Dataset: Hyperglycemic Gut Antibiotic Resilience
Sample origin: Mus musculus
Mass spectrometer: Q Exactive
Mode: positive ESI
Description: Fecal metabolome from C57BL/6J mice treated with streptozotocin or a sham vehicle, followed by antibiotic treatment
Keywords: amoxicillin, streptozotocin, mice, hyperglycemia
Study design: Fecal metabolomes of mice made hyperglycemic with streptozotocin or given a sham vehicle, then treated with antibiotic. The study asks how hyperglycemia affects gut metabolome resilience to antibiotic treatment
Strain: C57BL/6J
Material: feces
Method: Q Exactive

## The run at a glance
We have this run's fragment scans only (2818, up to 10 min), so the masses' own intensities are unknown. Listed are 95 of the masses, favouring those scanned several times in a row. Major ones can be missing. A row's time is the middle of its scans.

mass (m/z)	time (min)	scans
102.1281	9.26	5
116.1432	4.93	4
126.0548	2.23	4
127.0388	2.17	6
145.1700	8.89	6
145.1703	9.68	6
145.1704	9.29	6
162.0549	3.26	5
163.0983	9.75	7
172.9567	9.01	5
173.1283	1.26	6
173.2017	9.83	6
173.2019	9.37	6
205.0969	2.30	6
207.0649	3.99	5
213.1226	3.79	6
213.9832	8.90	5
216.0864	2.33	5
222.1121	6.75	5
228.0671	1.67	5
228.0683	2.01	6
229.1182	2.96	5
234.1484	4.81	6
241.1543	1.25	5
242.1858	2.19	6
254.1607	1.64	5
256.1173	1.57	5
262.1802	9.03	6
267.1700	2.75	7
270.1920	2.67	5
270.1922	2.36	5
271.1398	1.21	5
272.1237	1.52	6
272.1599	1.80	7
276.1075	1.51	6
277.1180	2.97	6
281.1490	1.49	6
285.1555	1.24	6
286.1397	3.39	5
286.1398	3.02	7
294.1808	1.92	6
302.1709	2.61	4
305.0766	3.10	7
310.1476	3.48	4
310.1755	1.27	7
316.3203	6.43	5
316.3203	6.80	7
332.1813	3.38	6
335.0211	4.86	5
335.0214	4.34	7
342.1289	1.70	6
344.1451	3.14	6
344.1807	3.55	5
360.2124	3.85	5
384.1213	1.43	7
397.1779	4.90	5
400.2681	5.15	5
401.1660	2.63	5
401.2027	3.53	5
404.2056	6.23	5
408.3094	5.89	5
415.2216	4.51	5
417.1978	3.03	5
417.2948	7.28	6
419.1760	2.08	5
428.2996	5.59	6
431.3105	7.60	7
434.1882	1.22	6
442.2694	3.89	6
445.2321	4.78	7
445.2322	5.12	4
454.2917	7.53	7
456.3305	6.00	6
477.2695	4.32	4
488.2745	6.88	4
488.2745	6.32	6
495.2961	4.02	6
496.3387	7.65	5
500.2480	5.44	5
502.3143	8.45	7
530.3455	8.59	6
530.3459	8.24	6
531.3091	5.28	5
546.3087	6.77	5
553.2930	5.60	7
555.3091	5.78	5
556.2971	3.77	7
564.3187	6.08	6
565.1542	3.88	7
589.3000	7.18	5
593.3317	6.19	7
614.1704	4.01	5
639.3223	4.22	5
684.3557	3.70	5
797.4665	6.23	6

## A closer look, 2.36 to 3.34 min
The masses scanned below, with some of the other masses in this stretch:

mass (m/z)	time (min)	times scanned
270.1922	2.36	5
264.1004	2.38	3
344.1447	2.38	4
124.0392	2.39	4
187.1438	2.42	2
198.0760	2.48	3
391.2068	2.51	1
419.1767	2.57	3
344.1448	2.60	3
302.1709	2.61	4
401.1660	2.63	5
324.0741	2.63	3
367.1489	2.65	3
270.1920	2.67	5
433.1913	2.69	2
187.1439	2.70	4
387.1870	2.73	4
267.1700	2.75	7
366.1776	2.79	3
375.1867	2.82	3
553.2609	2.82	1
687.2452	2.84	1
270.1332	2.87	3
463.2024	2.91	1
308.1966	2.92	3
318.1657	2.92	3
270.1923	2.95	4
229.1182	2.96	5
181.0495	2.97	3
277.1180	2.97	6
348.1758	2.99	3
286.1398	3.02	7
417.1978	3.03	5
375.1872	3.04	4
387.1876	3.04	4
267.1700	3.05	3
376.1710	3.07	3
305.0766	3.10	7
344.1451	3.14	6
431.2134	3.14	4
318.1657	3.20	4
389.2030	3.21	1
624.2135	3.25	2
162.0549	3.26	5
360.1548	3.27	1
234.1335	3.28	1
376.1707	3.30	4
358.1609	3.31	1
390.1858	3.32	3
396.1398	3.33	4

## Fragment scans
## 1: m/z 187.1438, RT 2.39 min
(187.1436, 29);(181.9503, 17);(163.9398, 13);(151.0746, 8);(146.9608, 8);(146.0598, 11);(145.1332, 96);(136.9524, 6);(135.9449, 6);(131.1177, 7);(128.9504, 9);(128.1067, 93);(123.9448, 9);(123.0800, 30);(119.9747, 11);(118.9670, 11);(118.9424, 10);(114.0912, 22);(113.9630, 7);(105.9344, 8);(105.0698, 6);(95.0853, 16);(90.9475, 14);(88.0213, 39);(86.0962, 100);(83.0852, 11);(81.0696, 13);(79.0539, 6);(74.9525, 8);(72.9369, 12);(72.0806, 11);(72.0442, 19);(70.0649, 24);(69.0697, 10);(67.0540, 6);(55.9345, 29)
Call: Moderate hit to N-(5-acetamidopentyl)acetamide, C(CCCCNC(C)=O)NC(C)=O; C9H18N2O2 as [M+H]+. The formula is firmer than the structure. Compound class: Organic acids and derivatives > Carboxylic acids and derivatives.
Fragment ions:
- 69.0697 C5H9+ (C4H10N2O2 lost)
- 72.0442 C3H6NO+ (C6H13NO lost)
- 86.0962 C5H12N+ (C4H7NO2 lost)
- 114.0912 C6H12NO+ (C3H7NO lost)
- 128.1067 C7H14NO+ (C2H5NO lost)
- 131.1177 C6H15N2O+ (C3H4O lost)
- 145.1332 C7H17N2O+ (C2H2O lost)
- 187.1436 C9H19N2O2+ precursor

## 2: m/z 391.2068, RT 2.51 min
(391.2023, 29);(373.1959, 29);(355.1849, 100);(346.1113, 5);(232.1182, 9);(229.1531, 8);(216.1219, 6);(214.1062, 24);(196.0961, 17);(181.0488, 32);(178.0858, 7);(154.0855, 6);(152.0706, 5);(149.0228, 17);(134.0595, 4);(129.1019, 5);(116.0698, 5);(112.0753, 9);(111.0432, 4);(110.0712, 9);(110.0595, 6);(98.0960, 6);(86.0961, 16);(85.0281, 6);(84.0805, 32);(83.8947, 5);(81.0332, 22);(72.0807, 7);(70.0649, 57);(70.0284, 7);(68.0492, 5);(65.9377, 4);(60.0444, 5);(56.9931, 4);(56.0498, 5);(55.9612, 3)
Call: Ion C17H31N2O8+, likely [M+H]+ of C17H30N2O8; structure open. Class: Carboxylic acids and derivatives.
Fragment ions:
- 56.0498 C3H6N+
- 60.0444 C2H6NO+
- 68.0492 C4H6N+
- 70.0284 C3H4NO+
- 70.0649 C4H8N+
- 72.0807 C4H10N+
- 81.0332 C5H5O+
- 84.0805 C5H10N+
- 85.0281 C4H5O2+
- 86.0961 C5H12N+
- 98.0960 C6H12N+
- 110.0595 C6H8NO+
- 111.0432 C6H7O2+
- 112.0753 C6H10NO+
- 116.0698 C5H10NO2+
- 129.1019 C6H13N2O+
- 134.0595 C8H8NO+
- 149.0228 C8H5O3+
- 152.0706 C8H10NO2+
- 154.0855 C8H12NO2+
- 178.0858 C10H12NO2+
- 181.0488 C9H9O4+
- 196.0961 C10H14NO3+ (C7H17NO5 lost)
- 214.1062 C10H16NO4+ (C7H15NO4 lost)
- 216.1219 C10H18NO4+ (C7H13NO4 lost)
- 229.1531 C11H21N2O3+ (C6H10O5 lost)
- 232.1182 C10H18NO5+ (C7H13NO3 lost)
- 355.1849 C17H27N2O6+ (2 H2O lost)
- 373.1959 C17H29N2O7+ (H2O lost)
- 391.2023 C17H31N2O8+ precursor
Structure candidates for C17H30N2O8 [M+H]+, most likely first:
- CC(C)CC(NC(=O)C1CCCN1CC(=O)C(O)C(O)C(O)CO)C(=O)O (in silico) 6%
- CCC(C)C(NC(=O)C1CCCN1CC(=O)C(O)C(O)C(O)CO)C(=O)O (in silico) 5%
- other 89%

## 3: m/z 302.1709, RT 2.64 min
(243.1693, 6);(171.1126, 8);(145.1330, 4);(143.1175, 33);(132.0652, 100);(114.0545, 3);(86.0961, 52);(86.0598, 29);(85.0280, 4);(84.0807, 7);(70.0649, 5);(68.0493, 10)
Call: Ion C13H24N3O5+, likely [M+H]+ of C13H23N3O5; structure open. Class: Carboxylic acids and derivatives.
Fragment ions:
- 68.0493 C4H6N+
- 70.0649 C4H8N+
- 84.0807 C5H10N+
- 85.0280 C4H5O2+
- 86.0598 C4H8NO+
- 86.0961 C5H12N+
- 132.0652 C5H10NO3+ (C8H14N2O2 lost)
- 143.1175 C7H15N2O+ (C6H9NO4 lost)
- 145.1330 C7H17N2O+ (C6H7NO4 lost)
- 171.1126 C8H15N2O2+ (C5H9NO3 lost)
- 243.1693 C12H23N2O3+ (CHNO2 lost)
Structure candidates for C13H23N3O5 [M+H]+, most likely first:
- CC(C)CC(NC(=O)CN)C(=O)N1CC(O)CC1C(=O)O 27%
- CCC(C)C(NC(=O)CN)C(=O)N1CC(O)CC1C(=O)O (in silico) 6%
- other 67%

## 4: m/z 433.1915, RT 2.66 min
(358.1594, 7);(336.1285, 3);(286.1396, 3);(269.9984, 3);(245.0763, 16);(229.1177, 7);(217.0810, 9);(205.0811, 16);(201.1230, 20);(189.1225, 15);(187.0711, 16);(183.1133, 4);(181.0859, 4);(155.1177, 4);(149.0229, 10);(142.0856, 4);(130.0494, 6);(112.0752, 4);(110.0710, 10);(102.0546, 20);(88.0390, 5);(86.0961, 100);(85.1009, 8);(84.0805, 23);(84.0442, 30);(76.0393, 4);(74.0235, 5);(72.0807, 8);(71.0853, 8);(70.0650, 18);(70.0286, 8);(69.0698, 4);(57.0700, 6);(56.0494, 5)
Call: Ion C17H29N4O9+, likely [M+H]+ of C17H28N4O9; structure open. Class: Polypeptides.
Fragment ions:
- 56.0494 C3H6N+
- 57.0700 C4H9+
- 70.0286 C3H4NO+
- 70.0650 C4H8N+
- 71.0853 C5H11+
- 72.0807 C4H10N+
- 74.0235 C2H4NO2+
- 76.0393 C2H6NO2+
- 84.0442 C4H6NO+
- 84.0805 C5H10N+
- 85.1009 C6H13+
- 86.0961 C5H12N+
- 88.0390 C3H6NO2+
- 102.0546 C4H8NO2+
- 110.0710 C5H8N3+
- 130.0494 C5H8NO3+
- 149.0229 C8H5O3+
- 187.0711 C7H11N2O4+
- 189.1225 C8H17N2O3+
- 201.1230 C9H17N2O3+
- 205.0811 C7H13N2O5+
- 217.0810 C8H13N2O5+
- 229.1177 C10H17N2O4+
- 245.0763 C9H13N2O6+ (C8H16N2O3 lost)
- 358.1594 C15H24N3O7+ (C2H5NO2 lost)

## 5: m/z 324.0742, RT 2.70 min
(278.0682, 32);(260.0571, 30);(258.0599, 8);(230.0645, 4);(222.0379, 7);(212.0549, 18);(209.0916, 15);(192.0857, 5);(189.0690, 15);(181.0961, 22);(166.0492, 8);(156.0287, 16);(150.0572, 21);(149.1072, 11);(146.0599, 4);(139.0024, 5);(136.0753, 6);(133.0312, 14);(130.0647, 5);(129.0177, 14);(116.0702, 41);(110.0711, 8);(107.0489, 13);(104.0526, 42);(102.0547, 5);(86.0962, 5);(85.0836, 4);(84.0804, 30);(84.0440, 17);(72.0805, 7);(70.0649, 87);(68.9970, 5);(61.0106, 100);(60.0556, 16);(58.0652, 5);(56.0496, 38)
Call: Ion C11H18NO8S+, likely [M+H]+ of C11H17NO8S; structure open. Class: Carboxylic acids and derivatives.
Fragment ions:
- 56.0496 C3H6N+
- 58.0652 C3H8N+
- 61.0106 C2H5S+
- 68.9970 C3HO2+
- 70.0649 C4H8N+
- 72.0805 C4H10N+
- 84.0440 C4H6NO+
- 84.0804 C5H10N+
- 86.0962 C5H12N+
- 102.0547 C4H8NO2+
- 104.0526 C4H10NS+
- 107.0489 C7H7O+
- 116.0702 C5H10NO2+
- 129.0177 C5H5O4+ (C6H13NO4S lost)
- 130.0647 C9H8N+
- 133.0312 C5H9O2S+ (C6H9NO6 lost)
- 136.0753 C8H10NO+ (C3H8O7S lost)
- 150.0572 C5H12NO2S+ (C6H6O6 lost)
- 156.0287 C6H6NO4+ (C5H12O4S lost)
- 166.0492 C8H8NO3+
- 192.0857 C7H14NO5+ (C4H4O3S lost)
- 212.0549 C9H10NO5+
- 230.0645 C9H12NO6+ (C2H6O2S lost)
- 258.0599 C10H12NO7+
- 260.0571 C10H14NO5S+ (CH2O2 + H2O lost)
- 278.0682 C10H16NO6S+ (CH2O2 lost)
Structure candidates for C11H17NO8S [M+H]+, most likely first:
- CSCCC(NC(=O)CC(O)(CC(=O)O)C(=O)O)C(=O)O 20%
- CSCCC(NC(=O)C(O)(CC(=O)O)CC(=O)O)C(=O)O 15%
- CSCCC(N)C(=O)OC(=O)CC(O)(CC(=O)O)C(=O)O 3%
- other 62%

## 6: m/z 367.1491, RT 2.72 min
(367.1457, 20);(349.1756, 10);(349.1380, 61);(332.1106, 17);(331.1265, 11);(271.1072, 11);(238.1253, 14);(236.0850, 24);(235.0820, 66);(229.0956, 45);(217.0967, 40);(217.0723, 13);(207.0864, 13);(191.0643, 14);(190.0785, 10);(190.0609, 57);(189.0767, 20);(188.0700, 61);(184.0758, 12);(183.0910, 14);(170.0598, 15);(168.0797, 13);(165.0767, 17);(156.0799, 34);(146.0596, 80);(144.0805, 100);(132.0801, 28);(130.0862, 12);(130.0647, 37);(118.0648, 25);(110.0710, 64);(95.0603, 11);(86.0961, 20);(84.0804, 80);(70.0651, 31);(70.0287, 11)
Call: Tentatively 1-beta-D-Glucopyranosyl-L-tryptophan, NC(Cc1cn(C2OC(CO)C(O)C(O)C2O)c2ccccc12)C(=O)O or a related isomer (C17H22N2O7, [M+H]+).
Fragment ions:
- 70.0287 C3H4NO+
- 70.0651 C4H8N+
- 84.0804 C5H10N+
- 86.0961 C5H12N+
- 95.0603 C5H7N2+
- 118.0648 C8H8N+
- 130.0647 C9H8N+
- 130.0862 C6H12NO2+
- 132.0801 C9H10N+
- 144.0805 C10H10N+
- 146.0596 C9H8NO+
- 156.0799 C11H10N+
- 168.0797 C12H10N+ (C5H13NO7 lost)
- 170.0598 C11H8NO+ (C6H15NO6 lost)
- 183.0910 C12H11N2+ (C5H12O7 lost)
- 184.0758 C12H10NO+ (C5H13NO6 lost)
- 188.0700 C11H10NO2+ (C6H13NO5 lost)
- 190.0609 C11H10O3+•
- 207.0864 C8H15O6+ (C9H8N2O lost)
- 217.0723 C12H11NO3+•
- 217.0967 C12H13N2O2+ (C5H10O5 lost)
- 229.0956 C13H13N2O2+ (C4H10O5 lost)
- 271.1072 C15H15N2O3+
- 331.1265 C17H19N2O5+ (2 H2O lost)
- 332.1106 C17H18NO6+ (H2O + NH3 lost)
- 349.1380 C17H21N2O6+ (H2O lost)
- 367.1457 C17H23N2O7+ precursor
Structure candidates for C17H22N2O7 [M+H]+, most likely first:
- 1-beta-D-Glucopyranosyl-L-tryptophan, NC(Cc1cn(C2OC(CO)C(O)C(O)C2O)c2ccccc12)C(=O)O 36%
- Tryptophan 2-C-mannoside, NC(Cc1c(C2OC(CO)C(O)C(O)C2O)[nH]c2ccccc12)C(=O)O 6%
- other 58%

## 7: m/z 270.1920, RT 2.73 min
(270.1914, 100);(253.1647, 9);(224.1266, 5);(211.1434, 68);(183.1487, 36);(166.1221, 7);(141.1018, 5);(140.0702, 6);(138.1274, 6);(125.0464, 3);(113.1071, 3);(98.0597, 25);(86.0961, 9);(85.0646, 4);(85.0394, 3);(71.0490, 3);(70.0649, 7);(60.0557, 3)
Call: Ion C12H24N5O2+, likely [M+H]+ of C12H23N5O2; structure open. Class: Carboxylic acids and derivatives.
Fragment ions:
- 70.0649 C4H8N+
- 85.0646 C5H9O+ (C7H15N5O lost)
- 86.0961 C5H12N+ (C7H12N4O2 lost)
- 98.0597 C5H8NO+ (C7H16N4O lost)
- 113.1071 C6H13N2+ (C6H11N3O2 lost)
- 138.1274 C9H16N+ (C3H8N4O2 lost)
- 140.0702 C7H10NO2+ (C5H14N4 lost)
- 141.1018 C7H13N2O+ (C5H11N3O lost)
- 166.1221 C10H16NO+ (C2H8N4O lost)
- 183.1487 C10H19N2O+ (C2H5N3O lost)
- 211.1434 C11H19N2O2+ (CH5N3 lost)
- 253.1647 C12H21N4O2+ (NH3 lost)
- 270.1914 C12H24N5O2+ precursor
Structure candidates for C12H23N5O2 [M+H]+, most likely first:
- cyclo(L-Leu-Arg), CC(C)CC1NC(=O)C(CCCNC(=N)N)NC1=O 44%
- CCC(C)C1NC(=O)C(CCCNC(=N)N)NC1=O (in silico) 7%
- other 49%

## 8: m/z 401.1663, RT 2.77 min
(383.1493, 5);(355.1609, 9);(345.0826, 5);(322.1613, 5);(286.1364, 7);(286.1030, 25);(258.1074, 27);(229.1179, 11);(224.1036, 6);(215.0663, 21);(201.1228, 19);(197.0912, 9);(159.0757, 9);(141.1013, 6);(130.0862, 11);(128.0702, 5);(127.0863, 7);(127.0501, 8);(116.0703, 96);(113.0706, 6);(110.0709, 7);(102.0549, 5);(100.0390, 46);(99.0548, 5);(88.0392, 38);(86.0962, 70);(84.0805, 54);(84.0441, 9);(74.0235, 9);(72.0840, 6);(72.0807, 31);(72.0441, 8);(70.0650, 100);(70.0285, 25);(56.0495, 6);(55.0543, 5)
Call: Ion C16H25N4O8+, likely [M+H]+ of C16H24N4O8; structure open. Class: Polypeptides.
Fragment ions:
- 55.0543 C4H7+
- 56.0495 C3H6N+
- 70.0285 C3H4NO+
- 70.0650 C4H8N+
- 72.0441 C3H6NO+
- 72.0807 C4H10N+
- 74.0235 C2H4NO2+
- 84.0441 C4H6NO+
- 84.0805 C5H10N+
- 86.0962 C5H12N+
- 88.0392 C3H6NO2+
- 99.0548 C4H7N2O+
- 100.0390 C4H6NO2+
- 102.0549 C4H8NO2+
- 110.0709 C5H8N3+
- 113.0706 C5H9N2O+
- 116.0703 C5H10NO2+
- 127.0501 C5H7N2O2+
- 127.0863 C6H11N2O+
- 128.0702 C6H10NO2+
- 130.0862 C6H12NO2+
- 141.1013 C7H13N2O+
- 159.0757 C6H11N2O3+
- 197.0912 C9H13N2O3+
- 201.1228 C9H17N2O3+
- 215.0663 C8H11N2O5+ (C8H14N2O3 lost)
- 229.1179 C10H17N2O4+ (C6H8N2O4 lost)
- 258.1074 C10H16N3O5+ (C6H9NO3 lost)
- 286.1030 C11H16N3O6+ (C5H9NO2 lost)
- 355.1609 C15H23N4O6+ (CH2O2 lost)
Structure candidates for C16H24N4O8 [M+H]+, most likely first:
- CC(=O)NCC(=O)NC(CC(=O)O)C(=O)NC(C)C(=O)N1CCCC1C(=O)O (in silico) 17%
- other 83%

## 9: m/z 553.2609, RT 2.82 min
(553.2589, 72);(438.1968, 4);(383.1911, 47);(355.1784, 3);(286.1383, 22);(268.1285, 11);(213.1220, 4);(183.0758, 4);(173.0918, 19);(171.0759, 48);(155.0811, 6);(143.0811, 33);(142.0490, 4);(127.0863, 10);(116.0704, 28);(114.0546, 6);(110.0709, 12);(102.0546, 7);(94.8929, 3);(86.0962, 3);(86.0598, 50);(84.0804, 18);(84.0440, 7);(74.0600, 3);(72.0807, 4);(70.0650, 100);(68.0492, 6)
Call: Ion C24H37N6O9+, likely [M+H]+ of C24H36N6O9; structure open.
Fragment ions:
- 68.0492 C4H6N+
- 70.0650 C4H8N+
- 84.0440 C4H6NO+
- 84.0804 C5H10N+
- 86.0598 C4H8NO+
- 102.0546 C4H8NO2+
- 110.0709 C5H8N3+
- 114.0546 C5H8NO2+
- 116.0704 C5H10NO2+
- 127.0863 C6H11N2O+
- 143.0811 C6H11N2O2+
- 155.0811 C7H11N2O2+
- 171.0759 C7H11N2O3+
- 173.0918 C7H13N2O3+
- 183.0758 C8H11N2O3+
- 268.1285 C12H18N3O4+
- 286.1383 C12H20N3O5+
- 383.1911 C17H27N4O6+ (C7H10N2O3 lost)
- 438.1968 C19H28N5O7+ (C5H9NO2 lost)
- 553.2589 C24H37N6O9+ precursor
Structure candidates for C24H36N6O9 [M+H]+, most likely first:
- O=C(NCC(=O)N1CCCC1C(=O)N1CC(O)CC1C(=O)NCC(=O)N1CCCC1C(=O)O)C1CC(O)CN1 (in silico) 13%
- other 87%

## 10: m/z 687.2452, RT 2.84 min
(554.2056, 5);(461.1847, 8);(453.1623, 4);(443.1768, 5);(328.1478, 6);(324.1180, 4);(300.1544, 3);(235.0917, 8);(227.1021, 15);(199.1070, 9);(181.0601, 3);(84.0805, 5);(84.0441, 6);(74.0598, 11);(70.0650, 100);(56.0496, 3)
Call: Ion C27H39N6O15+, likely [M+H]+ of C27H38N6O15; structure open. Class: Peptidomimetics.
Fragment ions:
- 70.0650 C4H8N+
- 74.0598 C3H8NO+
- 84.0441 C4H6NO+
- 84.0805 C5H10N+
- 199.1070 C9H15N2O3+
- 227.1021 C10H15N2O4+
- 235.0917 C8H15N2O6+
- 443.1768 C18H27N4O9+
Structure candidates for C27H38N6O15 [M+H]+, most likely first:
- CC(O)C(NC(=O)C(CCC(=O)O)NC(=O)C1CCCN1C(=O)C(CC(=O)O)NC(=O)C1CCC(=O)N1)C(=O)NC(CC(=O)O)C(=O)O (in silico) 20%
- other 80%

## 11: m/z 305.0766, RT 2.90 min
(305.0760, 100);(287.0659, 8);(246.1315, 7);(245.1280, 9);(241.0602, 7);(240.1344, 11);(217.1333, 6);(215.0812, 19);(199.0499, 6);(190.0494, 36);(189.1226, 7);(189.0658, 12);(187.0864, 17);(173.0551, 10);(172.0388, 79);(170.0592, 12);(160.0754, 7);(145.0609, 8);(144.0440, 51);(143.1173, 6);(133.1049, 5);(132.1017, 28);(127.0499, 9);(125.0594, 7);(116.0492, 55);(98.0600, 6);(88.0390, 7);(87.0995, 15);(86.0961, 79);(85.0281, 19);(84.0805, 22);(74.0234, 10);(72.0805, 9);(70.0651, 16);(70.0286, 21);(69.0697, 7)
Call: Ion C14H13N2O6+, likely [M+H]+ of C14H12N2O6; structure open. Class: Carboxylic acids and derivatives.
Fragment ions:
- 70.0286 C3H4NO+
- 70.0651 C4H8N+
- 74.0234 C2H4NO2+
- 85.0281 C4H5O2+
- 88.0390 C3H6NO2+
- 98.0600 C5H8NO+
- 116.0492 C8H6N+ (C6H7NO6 lost)
- 125.0594 C7H9O2+ (C7H4N2O4 lost)
- 127.0499 C5H7N2O2+ (C9H6O4 lost)
- 144.0440 C9H6NO+ (C5H7NO5 lost)
- 160.0754 C10H10NO+ (C4H3NO5 lost)
- 170.0592 C11H8NO+ (C3H5NO5 lost)
- 172.0388 C10H6NO2+ (C4H7NO4 lost)
- 173.0551 C6H9N2O4+ (C8H4O2 lost)
- 187.0864 C11H11N2O+ (C3H2O5 lost)
- 189.0658 C10H9N2O2+ (C4H4O4 lost)
- 190.0494 C10H8NO3+ (C4H5NO3 lost)
- 199.0499 C11H7N2O2+ (C3H6O4 lost)
- 215.0812 C12H11N2O2+ (C2H2O4 lost)
- 241.0602 C13H9N2O3+ (CH2O2 + H2O lost)
- 287.0659 C14H11N2O5+ (H2O lost)
- 305.0760 C14H13N2O6+ precursor

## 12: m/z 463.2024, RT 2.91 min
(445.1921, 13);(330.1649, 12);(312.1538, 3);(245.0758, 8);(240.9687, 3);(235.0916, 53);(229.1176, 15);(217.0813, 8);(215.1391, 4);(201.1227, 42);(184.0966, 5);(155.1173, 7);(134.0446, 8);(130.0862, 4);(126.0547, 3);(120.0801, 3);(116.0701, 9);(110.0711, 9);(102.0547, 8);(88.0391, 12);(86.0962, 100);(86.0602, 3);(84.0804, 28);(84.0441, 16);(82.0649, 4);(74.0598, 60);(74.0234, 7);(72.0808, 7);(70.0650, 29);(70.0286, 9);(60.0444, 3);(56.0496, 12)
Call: Ion C18H31N4O10+, likely [M+H]+ of C18H30N4O10; structure open. Class: Polypeptides.
Fragment ions:
- 56.0496 C3H6N+
- 70.0286 C3H4NO+
- 70.0650 C4H8N+
- 72.0808 C4H10N+
- 74.0234 C2H4NO2+
- 74.0598 C3H8NO+
- 84.0441 C4H6NO+
- 84.0804 C5H10N+
- 86.0962 C5H12N+
- 88.0391 C3H6NO2+
- 102.0547 C4H8NO2+
- 110.0711 C5H8N3+
- 116.0701 C5H10NO2+
- 134.0446 C4H8NO4+
- 155.1173 C8H15N2O+
- 184.0966 C9H14NO3+
- 201.1227 C9H17N2O3+
- 215.1391 C10H19N2O3+
- 217.0813 C8H13N2O5+
- 229.1176 C10H17N2O4+
- 235.0916 C8H15N2O6+
- 245.0758 C9H13N2O6+
- 330.1649 C14H24N3O6+ (C4H7NO4 lost)
- 445.1921 C18H29N4O9+ (H2O lost)
Structure candidates for C18H30N4O10 [M+H]+, most likely first:
- Asp-Leu-Thr-Asp, CC(C)CC(NC(=O)C(N)CC(=O)O)C(=O)NC(C(=O)NC(CC(=O)O)C(=O)O)C(C)O 19%
- CC(C)CC(N)C(=O)NC(CC(=O)O)C(=O)NC(C(=O)NC(CC(=O)O)C(=O)O)C(C)O (in silico) 4%
- other 77%

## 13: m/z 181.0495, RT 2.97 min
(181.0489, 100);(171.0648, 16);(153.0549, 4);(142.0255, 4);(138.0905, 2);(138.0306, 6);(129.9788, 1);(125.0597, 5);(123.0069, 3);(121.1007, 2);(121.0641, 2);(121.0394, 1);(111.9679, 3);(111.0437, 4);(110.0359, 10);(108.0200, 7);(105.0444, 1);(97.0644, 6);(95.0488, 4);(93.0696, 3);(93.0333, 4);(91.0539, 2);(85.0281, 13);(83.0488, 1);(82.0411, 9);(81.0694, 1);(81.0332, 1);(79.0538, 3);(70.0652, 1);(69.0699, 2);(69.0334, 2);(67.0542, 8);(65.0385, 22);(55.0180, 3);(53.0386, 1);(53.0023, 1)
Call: Ion formula C9H9O4+; adduct and structure open. Class: Benzene and substituted derivatives. Possibly formed in the source.
Fragment ions:
- 53.0023 C3HO+ (C6H8O3 lost)
- 53.0386 C4H5+ (C5H4O4 lost)
- 55.0180 C3H3O+ (C6H6O3 lost)
- 65.0385 C5H5+ (C4H4O4 lost)
- 67.0542 C5H7+ (C4H2O4 lost)
- 69.0334 C4H5O+ (C5H4O3 lost)
- 79.0538 C6H7+ (C3H2O4 lost)
- 81.0332 C5H5O+ (C4H4O3 lost)
- 81.0694 C6H9+ (C3O4 lost)
- 83.0488 C5H7O+ (C4H2O3 lost)
- 85.0281 C4H5O2+ (C5H4O2 lost)
- 91.0539 C7H7+ (C2H2O4 lost)
- 93.0333 C6H5O+ (C3H4O3 lost)
- 93.0696 C7H9+ (C2O4 lost)
- 95.0488 C6H7O+ (C3H2O3 lost)
- 97.0644 C6H9O+ (C3O3 lost)
- 108.0200 C6H4O2+•
- 110.0359 C6H6O2+•
- 111.0437 C6H7O2+ (C3H2O2 lost)
- 125.0597 C7H9O2+ (C2O2 lost)
- 138.0306 C7H6O3+•
- 142.0255 C6H6O4+•
- 153.0549 C8H9O3+ (CO lost)
- 181.0489 C9H9O4+ precursor

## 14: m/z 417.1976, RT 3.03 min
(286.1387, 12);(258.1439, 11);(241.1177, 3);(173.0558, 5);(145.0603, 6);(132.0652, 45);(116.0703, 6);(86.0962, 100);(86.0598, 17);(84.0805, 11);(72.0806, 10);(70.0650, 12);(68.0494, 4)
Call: Ion C17H29N4O8+, likely [M+H]+ of C17H28N4O8; structure open.
Fragment ions:
- 68.0494 C4H6N+
- 70.0650 C4H8N+
- 72.0806 C4H10N+
- 84.0805 C5H10N+
- 86.0598 C4H8NO+
- 86.0962 C5H12N+
- 116.0703 C5H10NO2+
- 132.0652 C5H10NO3+
- 145.0603 C5H9N2O3+
- 173.0558 C6H9N2O4+
- 258.1439 C11H20N3O4+ (C6H9NO4 lost)
- 286.1387 C12H20N3O5+ (C5H9NO3 lost)

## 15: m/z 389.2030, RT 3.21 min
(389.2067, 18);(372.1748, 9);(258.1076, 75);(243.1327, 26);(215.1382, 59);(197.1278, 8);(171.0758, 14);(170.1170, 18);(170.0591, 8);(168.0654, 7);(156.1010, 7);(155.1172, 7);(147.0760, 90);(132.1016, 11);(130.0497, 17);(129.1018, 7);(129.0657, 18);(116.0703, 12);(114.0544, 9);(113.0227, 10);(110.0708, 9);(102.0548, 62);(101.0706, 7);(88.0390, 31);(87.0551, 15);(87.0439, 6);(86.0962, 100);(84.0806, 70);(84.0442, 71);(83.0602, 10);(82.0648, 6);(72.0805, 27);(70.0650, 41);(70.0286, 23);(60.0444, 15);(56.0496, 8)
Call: Ion C16H29N4O7+, likely [M+H]+ of C16H28N4O7; structure open.
Fragment ions:
- 56.0496 C3H6N+
- 60.0444 C2H6NO+
- 70.0286 C3H4NO+
- 70.0650 C4H8N+
- 72.0805 C4H10N+
- 82.0648 C5H8N+
- 83.0602 C4H7N2+
- 84.0442 C4H6NO+
- 84.0806 C5H10N+
- 86.0962 C5H12N+
- 87.0439 C4H7O2+
- 87.0551 C3H7N2O+
- 88.0390 C3H6NO2+
- 101.0706 C4H9N2O+
- 102.0548 C4H8NO2+
- 110.0708 C5H8N3+
- 113.0227 C5H5O3+
- 114.0544 C5H8NO2+
- 116.0703 C5H10NO2+
- 129.0657 C5H9N2O2+
- 129.1018 C6H13N2O+
- 130.0497 C5H8NO3+
- 132.1016 C6H14NO2+
- 147.0760 C5H11N2O3+
- 155.1172 C8H15N2O+
- 156.1010 C8H14NO2+
- 168.0654 C8H10NO3+
- 170.0591 C11H8NO+
- 170.1170 C9H16NO2+
- 171.0758 C7H11N2O3+
- 197.1278 C10H17N2O2+ (C6H12N2O5 lost)
- 215.1382 C10H19N2O3+ (C6H10N2O4 lost)
- 243.1327 C11H19N2O4+ (C5H10N2O3 lost)
- 258.1076 C10H16N3O5+ (C6H13NO2 lost)
- 372.1748 C16H26N3O7+ (NH3 lost)
Structure candidates for C16H28N4O7 [M+H]+, most likely first:
- Ile-Glu-Gln, CCC(C)C(N)C(=O)NC(CCC(=O)O)C(=O)NC(CCC(N)=O)C(=O)O 7%
- Leu-Glu-Gln, CC(C)CC(N)C(=O)NC(CCC(=O)O)C(=O)NC(CCC(N)=O)C(=O)O 5%
- other 88%

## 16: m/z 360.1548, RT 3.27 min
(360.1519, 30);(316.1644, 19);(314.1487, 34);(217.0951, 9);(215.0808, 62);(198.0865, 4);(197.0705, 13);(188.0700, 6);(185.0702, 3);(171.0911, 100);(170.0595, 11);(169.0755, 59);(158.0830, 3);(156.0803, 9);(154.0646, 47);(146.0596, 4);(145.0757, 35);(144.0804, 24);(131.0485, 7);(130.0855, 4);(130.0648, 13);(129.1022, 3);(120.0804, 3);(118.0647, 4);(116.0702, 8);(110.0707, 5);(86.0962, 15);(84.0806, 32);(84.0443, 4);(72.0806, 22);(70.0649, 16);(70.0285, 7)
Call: Ion C18H22N3O5+, likely [M+H]+ of C18H21N3O5; structure open.
Fragment ions:
- 70.0285 C3H4NO+
- 70.0649 C4H8N+
- 72.0806 C4H10N+
- 84.0443 C4H6NO+
- 84.0806 C5H10N+
- 86.0962 C5H12N+
- 110.0707 C5H8N3+
- 116.0702 C5H10NO2+
- 130.0648 C9H8N+
- 130.0855 C6H12NO2+
- 131.0485 C9H7O+
- 144.0804 C10H10N+
- 145.0757 C9H9N2+
- 154.0646 C11H8N+
- 156.0803 C11H10N+
- 169.0755 C11H9N2+ (C7H13NO5 lost)
- 170.0595 C11H8NO+ (C7H14N2O4 lost)
- 171.0911 C11H11N2+ (C7H11NO5 lost)
- 188.0700 C11H10NO2+ (C7H12N2O3 lost)
- 197.0705 C12H9N2O+ (C6H13NO4 lost)
- 215.0808 C12H11N2O2+ (C6H11NO3 lost)
- 314.1487 C17H20N3O3+ (CH2O2 lost)
- 316.1644 C17H22N3O3+ (CO2 lost)
- 360.1519 C18H22N3O5+ precursor
Structure candidates for C18H21N3O5 [M+H]+, most likely first:
- CC(C)C(NC(=O)C1Cc2c([nH]c3ccccc23)C(C(=O)O)N1)C(=O)O (in silico) 10%
- other 90%

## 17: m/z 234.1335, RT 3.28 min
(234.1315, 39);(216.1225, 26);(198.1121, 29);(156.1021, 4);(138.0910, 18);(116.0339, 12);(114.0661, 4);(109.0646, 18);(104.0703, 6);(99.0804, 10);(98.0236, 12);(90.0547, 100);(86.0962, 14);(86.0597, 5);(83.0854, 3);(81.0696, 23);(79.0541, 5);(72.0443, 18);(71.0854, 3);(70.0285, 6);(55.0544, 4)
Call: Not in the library, but it fragments like pantothenic acid (CC(C)(CO)C(O)C(=O)NCCC(=O)O) offset by +14.0157 = +CH2. So [M+H]+ of C10H19NO5. The link is tentative.
Fragment ions:
- 55.0544 C4H7+ (C6H13NO5 lost)
- 70.0285 C3H4NO+ (C7H16O4 lost)
- 71.0854 C5H11+ (C5H9NO5 lost)
- 72.0443 C3H6NO+ (C7H14O4 lost)
- 79.0541 C6H7+
- 81.0696 C6H9+ (C4H11NO5 lost)
- 83.0854 C6H11+ (C4H9NO5 lost)
- 86.0597 C4H8NO+ (C6H12O4 lost)
- 86.0962 C5H12N+ (C5H8O5 lost)
- 90.0547 C3H8NO2+ (C7H12O3 lost)
- 98.0236 C4H4NO2+
- 99.0804 C6H11O+ (C4H9NO4 lost)
- 104.0703 C4H10NO2+ (C6H10O3 lost)
- 109.0646 C7H9O+
- 116.0339 C4H6NO3+ (C6H14O2 lost)
- 138.0910 C8H12NO+
- 156.1021 C8H14NO2+ (C2H6O3 lost)
- 198.1121 C10H16NO3+ (2 H2O lost)
- 216.1225 C10H18NO4+ (H2O lost)
- 234.1315 C10H20NO5+ precursor

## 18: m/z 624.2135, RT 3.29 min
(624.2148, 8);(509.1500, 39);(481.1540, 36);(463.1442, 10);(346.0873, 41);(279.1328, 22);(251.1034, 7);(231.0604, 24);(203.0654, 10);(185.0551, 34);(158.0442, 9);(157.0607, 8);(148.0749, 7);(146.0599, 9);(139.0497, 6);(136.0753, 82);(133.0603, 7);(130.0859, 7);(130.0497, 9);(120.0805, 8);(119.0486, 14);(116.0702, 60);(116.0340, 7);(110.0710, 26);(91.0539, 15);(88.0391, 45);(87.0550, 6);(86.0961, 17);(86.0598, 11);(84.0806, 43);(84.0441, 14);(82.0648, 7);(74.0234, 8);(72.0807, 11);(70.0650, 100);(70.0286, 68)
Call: Ion C26H34N5O13+, likely [M+H]+ of C26H33N5O13; structure open.
Fragment ions:
- 70.0286 C3H4NO+
- 70.0650 C4H8N+
- 72.0807 C4H10N+
- 74.0234 C2H4NO2+
- 82.0648 C5H8N+
- 84.0441 C4H6NO+
- 84.0806 C5H10N+
- 86.0598 C4H8NO+
- 86.0961 C5H12N+
- 87.0550 C3H7N2O+
- 88.0391 C3H6NO2+
- 91.0539 C7H7+
- 110.0710 C5H8N3+
- 116.0340 C4H6NO3+
- 116.0702 C5H10NO2+
- 119.0486 C8H7O+
- 120.0805 C8H10N+
- 130.0497 C5H8NO3+
- 130.0859 C6H12NO2+
- 133.0603 C4H9N2O3+
- 136.0753 C8H10NO+
- 139.0497 C6H7N2O2+
- 146.0599 C9H8NO+
- 148.0749 C9H10NO+
- 157.0607 C6H9N2O3+
- 158.0442 C6H8NO4+
- 185.0551 C7H9N2O4+
- 203.0654 C7H11N2O5+
- 231.0604 C8H11N2O6+
- 279.1328 C14H19N2O4+
- 346.0873 C12H16N3O9+
- 481.1540 C20H25N4O10+ (C6H9NO3 lost)
- 509.1500 C21H25N4O11+ (C5H9NO2 lost)
- 624.2148 C26H34N5O13+ precursor

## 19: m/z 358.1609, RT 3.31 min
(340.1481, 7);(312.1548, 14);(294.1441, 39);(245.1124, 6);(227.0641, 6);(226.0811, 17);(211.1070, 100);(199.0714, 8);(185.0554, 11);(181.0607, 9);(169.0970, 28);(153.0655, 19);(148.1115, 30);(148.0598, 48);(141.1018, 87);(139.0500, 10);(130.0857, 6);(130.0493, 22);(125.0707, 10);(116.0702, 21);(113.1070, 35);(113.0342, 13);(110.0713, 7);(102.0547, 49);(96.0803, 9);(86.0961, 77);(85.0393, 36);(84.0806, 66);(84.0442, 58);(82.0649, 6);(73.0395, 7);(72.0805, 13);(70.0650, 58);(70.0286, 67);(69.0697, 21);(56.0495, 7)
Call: Best ion formula, uncertain: C15H24N3O7+.
Fragment ions:
- 56.0495 C3H6N+
- 69.0697 C5H9+
- 70.0286 C3H4NO+
- 70.0650 C4H8N+
- 72.0805 C4H10N+
- 73.0395 C2H5N2O+
- 82.0649 C5H8N+
- 84.0442 C4H6NO+
- 84.0806 C5H10N+
- 85.0393 C3H5N2O+
- 86.0961 C5H12N+
- 96.0803 C6H10N+
- 102.0547 C4H8NO2+
- 110.0713 C5H8N3+
- 113.0342 C4H5N2O2+
- 113.1070 C6H13N2+
- 116.0702 C5H10NO2+
- 125.0707 C6H9N2O+
- 130.0493 C5H8NO3+
- 130.0857 C6H12NO2+
- 139.0500 C6H7N2O2+
- 141.1018 C7H13N2O+
- 148.0598 C5H10NO4+
- 148.1115 C10H14N+
- 153.0655 C7H9N2O2+
- 169.0970 C8H13N2O2+ (C7H11NO5 lost)
- 181.0607 C8H9N2O3+ (C7H15NO4 lost)
- 185.0554 C7H9N2O4+ (C8H15NO3 lost)
- 199.0714 C8H11N2O4+ (C7H13NO3 lost)
- 211.1070 C10H15N2O3+ (C5H9NO4 lost)
- 226.0811 C9H12N3O4+ (C6H12O3 lost)
- 245.1124 C10H17N2O5+ (C5H7NO2 lost)
- 294.1441 C14H20N3O4+ (CH2O2 + H2O lost)
- 312.1548 C14H22N3O5+ (CH2O2 lost)
- 340.1481 C15H22N3O6+ (H2O lost)

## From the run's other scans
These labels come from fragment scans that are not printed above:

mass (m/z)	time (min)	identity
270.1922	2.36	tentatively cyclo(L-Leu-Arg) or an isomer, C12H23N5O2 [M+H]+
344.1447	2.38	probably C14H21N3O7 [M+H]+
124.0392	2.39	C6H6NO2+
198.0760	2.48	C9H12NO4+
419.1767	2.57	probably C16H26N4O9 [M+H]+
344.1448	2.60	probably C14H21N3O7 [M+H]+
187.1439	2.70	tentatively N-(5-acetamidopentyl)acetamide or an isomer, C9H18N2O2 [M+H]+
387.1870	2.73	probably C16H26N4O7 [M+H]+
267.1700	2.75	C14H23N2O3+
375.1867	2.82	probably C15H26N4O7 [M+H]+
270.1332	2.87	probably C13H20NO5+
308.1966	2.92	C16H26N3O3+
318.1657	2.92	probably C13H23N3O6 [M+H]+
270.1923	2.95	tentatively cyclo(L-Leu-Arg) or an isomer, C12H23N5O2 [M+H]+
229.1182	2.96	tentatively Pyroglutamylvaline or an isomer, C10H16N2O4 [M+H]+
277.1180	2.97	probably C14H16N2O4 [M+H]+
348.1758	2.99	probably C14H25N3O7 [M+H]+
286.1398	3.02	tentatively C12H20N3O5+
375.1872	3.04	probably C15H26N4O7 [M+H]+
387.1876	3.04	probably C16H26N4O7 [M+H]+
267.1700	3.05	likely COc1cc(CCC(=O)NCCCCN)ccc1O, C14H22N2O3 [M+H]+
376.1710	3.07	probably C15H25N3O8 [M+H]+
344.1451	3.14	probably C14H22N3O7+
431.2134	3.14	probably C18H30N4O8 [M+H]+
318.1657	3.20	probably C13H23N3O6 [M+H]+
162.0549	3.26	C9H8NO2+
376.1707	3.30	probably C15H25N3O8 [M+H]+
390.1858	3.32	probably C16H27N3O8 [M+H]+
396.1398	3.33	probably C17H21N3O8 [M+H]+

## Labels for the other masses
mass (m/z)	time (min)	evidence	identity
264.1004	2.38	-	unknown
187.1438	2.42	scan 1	tentatively N-(5-acetamidopentyl)acetamide or an isomer, C9H18N2O2 [M+H]+
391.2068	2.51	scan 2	probably C17H30N2O8 [M+H]+
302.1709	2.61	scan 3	probably C13H23N3O5 [M+H]+
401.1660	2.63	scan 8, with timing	probably [M+H-H2O]+ of the molecule that gives 419.1767 (C16H26N4O9)
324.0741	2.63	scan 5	probably C11H17NO8S [M+H]+
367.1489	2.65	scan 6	tentatively 1-beta-D-Glucopyranosyl-L-tryptophan or an isomer, C17H22N2O7 [M+H]+
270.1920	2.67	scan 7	probably C12H23N5O2 [M+H]+
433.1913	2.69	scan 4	probably C17H28N4O9 [M+H]+
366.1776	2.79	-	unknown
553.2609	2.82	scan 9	probably C24H36N6O9 [M+H]+
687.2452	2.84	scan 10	probably C27H38N6O15 [M+H]+
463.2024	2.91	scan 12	probably C18H30N4O10 [M+H]+
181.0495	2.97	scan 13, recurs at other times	C9H9O4+ (perhaps background, or a peak's tail)
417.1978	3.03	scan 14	probably C17H28N4O8 [M+H]+
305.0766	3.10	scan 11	probably C14H12N2O6 [M+H]+
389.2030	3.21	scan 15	probably C16H28N4O7 [M+H]+
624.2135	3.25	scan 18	probably C26H33N5O13 [M+H]+
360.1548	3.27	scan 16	probably C18H21N3O5 [M+H]+
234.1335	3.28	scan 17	probably C10H19NO5 [M+H]+
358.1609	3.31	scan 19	tentatively C15H24N3O7+

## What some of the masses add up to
- At 2.57 min, 2 masses probably come from one molecule, C16H26N4O9: 419.1767 [M+H]+ and 401.1660 [M+H-H2O]+.